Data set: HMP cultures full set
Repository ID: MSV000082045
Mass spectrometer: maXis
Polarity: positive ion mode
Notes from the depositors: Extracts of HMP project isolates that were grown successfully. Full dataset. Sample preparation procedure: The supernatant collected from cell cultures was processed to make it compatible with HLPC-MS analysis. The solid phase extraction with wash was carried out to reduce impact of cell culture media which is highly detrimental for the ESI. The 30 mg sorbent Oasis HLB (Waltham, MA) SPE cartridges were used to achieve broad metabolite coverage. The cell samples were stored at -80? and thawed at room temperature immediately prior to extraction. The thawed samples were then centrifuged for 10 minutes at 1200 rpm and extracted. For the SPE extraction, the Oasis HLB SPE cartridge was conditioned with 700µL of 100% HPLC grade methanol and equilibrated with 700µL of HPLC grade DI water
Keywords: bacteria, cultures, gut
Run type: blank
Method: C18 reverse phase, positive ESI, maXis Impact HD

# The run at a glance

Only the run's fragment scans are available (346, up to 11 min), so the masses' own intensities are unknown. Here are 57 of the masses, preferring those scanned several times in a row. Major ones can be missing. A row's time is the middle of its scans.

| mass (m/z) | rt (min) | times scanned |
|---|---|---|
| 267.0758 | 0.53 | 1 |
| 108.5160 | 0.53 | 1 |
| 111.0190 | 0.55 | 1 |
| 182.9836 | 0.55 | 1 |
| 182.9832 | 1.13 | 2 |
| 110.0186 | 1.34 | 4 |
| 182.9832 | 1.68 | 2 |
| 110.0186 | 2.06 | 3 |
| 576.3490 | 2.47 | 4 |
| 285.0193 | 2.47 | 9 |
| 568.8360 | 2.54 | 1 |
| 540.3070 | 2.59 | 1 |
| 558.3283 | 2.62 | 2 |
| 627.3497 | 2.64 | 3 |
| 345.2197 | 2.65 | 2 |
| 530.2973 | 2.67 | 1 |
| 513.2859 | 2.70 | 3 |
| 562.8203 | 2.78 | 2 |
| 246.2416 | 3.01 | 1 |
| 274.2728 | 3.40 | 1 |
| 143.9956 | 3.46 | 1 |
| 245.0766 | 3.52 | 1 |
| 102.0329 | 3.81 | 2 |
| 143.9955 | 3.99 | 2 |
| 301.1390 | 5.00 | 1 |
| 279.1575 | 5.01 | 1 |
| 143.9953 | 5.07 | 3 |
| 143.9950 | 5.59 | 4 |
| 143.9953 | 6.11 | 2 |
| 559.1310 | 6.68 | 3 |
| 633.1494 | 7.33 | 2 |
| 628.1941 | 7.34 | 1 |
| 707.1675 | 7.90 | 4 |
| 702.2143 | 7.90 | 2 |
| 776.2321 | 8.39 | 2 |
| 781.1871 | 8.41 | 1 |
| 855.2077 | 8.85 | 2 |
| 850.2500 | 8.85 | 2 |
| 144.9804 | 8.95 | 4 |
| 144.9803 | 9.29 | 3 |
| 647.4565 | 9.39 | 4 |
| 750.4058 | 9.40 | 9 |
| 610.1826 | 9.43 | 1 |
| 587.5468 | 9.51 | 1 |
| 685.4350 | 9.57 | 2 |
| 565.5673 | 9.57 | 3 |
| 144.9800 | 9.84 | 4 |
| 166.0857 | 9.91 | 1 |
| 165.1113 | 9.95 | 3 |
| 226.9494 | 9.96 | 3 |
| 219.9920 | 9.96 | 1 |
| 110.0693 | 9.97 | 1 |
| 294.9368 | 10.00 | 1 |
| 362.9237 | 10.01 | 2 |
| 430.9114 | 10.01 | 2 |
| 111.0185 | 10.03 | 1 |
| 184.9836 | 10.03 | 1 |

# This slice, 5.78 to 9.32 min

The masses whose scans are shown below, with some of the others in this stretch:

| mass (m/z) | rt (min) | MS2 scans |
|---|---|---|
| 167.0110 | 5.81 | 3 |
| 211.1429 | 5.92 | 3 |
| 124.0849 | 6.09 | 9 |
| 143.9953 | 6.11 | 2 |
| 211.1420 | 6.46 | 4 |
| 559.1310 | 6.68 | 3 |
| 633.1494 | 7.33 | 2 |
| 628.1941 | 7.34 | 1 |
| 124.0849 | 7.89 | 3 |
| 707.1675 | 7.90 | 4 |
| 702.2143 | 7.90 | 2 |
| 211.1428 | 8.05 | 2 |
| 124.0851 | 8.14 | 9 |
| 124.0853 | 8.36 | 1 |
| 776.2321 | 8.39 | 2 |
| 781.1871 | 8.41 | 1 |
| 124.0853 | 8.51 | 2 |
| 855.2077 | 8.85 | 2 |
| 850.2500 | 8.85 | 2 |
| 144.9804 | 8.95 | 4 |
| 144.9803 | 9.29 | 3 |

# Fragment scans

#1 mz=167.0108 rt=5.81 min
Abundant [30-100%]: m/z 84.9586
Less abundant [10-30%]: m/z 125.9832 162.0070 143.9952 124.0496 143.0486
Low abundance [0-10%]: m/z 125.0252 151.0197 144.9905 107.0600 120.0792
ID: Likely inorganic or metal-containing ion.

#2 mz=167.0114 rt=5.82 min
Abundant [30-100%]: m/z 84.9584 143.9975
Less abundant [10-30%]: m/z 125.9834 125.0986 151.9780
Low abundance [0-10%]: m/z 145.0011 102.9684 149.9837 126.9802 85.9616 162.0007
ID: Likely inorganic or metal-containing ion.

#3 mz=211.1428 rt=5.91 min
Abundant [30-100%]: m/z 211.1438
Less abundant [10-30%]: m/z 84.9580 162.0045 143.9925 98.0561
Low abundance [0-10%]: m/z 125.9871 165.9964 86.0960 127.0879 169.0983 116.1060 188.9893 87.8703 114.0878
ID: Ion formula probably C11H19N2O2+. A better scan would help confirm this.

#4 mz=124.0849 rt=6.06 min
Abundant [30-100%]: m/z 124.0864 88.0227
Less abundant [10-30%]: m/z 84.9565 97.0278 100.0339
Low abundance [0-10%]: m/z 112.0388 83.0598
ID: Formula: undetermined. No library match.

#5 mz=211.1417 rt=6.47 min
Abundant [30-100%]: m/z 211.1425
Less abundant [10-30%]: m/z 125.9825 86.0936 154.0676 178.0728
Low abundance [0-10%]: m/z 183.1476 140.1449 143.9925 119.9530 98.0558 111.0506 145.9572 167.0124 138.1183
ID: Ion formula probably C9H20N2NaO2+. A better scan would help confirm this.

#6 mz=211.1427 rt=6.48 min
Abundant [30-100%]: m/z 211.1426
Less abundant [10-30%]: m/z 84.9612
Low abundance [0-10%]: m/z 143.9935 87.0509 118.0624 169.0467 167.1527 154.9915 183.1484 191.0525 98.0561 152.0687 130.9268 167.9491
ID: Ion formula C11H19N2O2+; adduct and structure open. A better scan would help confirm this.

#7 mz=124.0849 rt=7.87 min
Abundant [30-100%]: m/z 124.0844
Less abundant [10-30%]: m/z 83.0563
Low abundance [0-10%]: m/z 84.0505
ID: Ion formula probably C4H11N3Na+. A better scan would help confirm this.

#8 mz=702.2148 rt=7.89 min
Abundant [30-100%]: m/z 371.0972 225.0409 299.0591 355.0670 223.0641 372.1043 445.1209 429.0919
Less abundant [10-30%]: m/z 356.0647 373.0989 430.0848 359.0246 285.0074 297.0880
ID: Likely siloxane background ion.

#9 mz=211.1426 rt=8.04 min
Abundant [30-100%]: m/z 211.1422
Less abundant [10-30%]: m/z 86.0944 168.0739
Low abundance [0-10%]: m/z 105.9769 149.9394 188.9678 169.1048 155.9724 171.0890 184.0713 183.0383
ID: Ion formula C11H19N2O2+; adduct and structure open. A better scan would help confirm this.

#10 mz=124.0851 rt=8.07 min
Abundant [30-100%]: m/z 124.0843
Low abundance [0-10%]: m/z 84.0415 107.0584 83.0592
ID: Ion C4H11N3Na+, likely [M+Na]+ of C4H11N3; structure open. A better scan would help confirm this.
Peak assignments:
  m/z 83.0592 C4H7N2+
  m/z 107.0584 C4H8N2Na+ loss of NH3
  m/z 124.0843 precursor

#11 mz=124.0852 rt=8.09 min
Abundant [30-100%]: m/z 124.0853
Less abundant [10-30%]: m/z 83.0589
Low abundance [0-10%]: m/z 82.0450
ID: Ion C4H11N3Na+, likely [M+Na]+ of C4H11N3; structure open. A better scan would help confirm this.

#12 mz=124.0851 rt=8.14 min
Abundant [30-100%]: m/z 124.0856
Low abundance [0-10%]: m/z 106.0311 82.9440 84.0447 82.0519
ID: Ion formula probably C4H11N3Na+. A better scan would help confirm this.

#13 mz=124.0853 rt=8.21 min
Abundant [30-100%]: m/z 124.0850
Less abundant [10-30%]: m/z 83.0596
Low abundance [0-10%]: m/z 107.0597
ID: Ion C4H11N3Na+, likely [M+Na]+ of C4H11N3; structure open. A better scan would help confirm this.
Peak assignments:
  m/z 83.0596 C4H7N2+
  m/z 124.0850 precursor

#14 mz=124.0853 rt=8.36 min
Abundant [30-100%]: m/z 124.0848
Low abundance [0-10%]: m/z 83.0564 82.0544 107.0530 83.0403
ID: Ion formula probably C4H11N3Na+. A better scan would help confirm this.

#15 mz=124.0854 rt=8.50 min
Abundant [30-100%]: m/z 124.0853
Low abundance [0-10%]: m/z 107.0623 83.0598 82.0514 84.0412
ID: Ion formula probably C4H11N3Na+. A better scan would help confirm this.

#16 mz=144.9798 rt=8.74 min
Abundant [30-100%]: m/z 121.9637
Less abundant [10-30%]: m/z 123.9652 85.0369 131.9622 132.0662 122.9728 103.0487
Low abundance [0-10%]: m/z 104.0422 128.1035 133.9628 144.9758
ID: Likely inorganic or metal-containing ion.

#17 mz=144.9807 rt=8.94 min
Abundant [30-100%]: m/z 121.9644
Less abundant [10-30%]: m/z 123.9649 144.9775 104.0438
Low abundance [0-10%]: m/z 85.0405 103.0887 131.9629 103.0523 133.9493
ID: Ion formula probably C2H7ClO3P+. A better scan would help confirm this. Some main peaks are unassigned, so the spectrum may be mixed.

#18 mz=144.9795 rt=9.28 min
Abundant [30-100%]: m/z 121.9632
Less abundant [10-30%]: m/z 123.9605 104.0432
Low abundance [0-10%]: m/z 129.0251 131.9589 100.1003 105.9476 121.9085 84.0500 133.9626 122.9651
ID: Likely inorganic or metal-containing ion.

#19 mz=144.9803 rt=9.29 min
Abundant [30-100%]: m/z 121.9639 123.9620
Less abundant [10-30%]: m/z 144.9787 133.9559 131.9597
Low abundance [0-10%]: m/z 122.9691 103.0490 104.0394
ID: Ion formula probably C2H7ClO3P+. A better scan would help confirm this. Some main peaks are unassigned, so the spectrum may be mixed.

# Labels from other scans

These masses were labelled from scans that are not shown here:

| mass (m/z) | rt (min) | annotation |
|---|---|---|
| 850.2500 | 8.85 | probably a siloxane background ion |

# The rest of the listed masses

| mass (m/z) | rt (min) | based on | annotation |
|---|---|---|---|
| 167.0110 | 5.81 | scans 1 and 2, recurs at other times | probably an inorganic or metal-containing ion (perhaps background, or a peak's tail) |
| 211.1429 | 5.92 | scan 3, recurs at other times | tentatively C11H19N2O2+ (perhaps background, or a peak's tail) |
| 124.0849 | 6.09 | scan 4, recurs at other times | unlabelled (perhaps background, or a peak's tail) |
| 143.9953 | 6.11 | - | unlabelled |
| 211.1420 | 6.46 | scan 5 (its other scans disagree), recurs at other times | tentatively C9H20N2NaO2+ (perhaps background, or a peak's tail) |
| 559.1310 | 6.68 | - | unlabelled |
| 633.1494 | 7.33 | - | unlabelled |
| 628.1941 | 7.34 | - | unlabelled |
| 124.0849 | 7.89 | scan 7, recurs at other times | tentatively C4H11N3Na+ (perhaps background, or a peak's tail) |
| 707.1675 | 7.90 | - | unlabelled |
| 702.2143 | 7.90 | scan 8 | probably a siloxane background ion |
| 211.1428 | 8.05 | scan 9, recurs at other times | probably C11H19N2O2+ (perhaps background, or a peak's tail) |
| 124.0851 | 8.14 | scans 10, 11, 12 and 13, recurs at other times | probably C4H11N3 [M+Na]+ (perhaps background, or a peak's tail) |
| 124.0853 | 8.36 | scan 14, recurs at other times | tentatively C4H11N3Na+ (perhaps background, or a peak's tail) |
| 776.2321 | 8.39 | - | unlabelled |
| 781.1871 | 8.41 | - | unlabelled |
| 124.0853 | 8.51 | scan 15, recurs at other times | tentatively C4H11N3Na+ (perhaps background, or a peak's tail) |
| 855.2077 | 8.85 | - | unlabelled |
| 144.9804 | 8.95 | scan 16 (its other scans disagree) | probably an inorganic or metal-containing ion |
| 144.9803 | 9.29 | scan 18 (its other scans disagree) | probably an inorganic or metal-containing ion |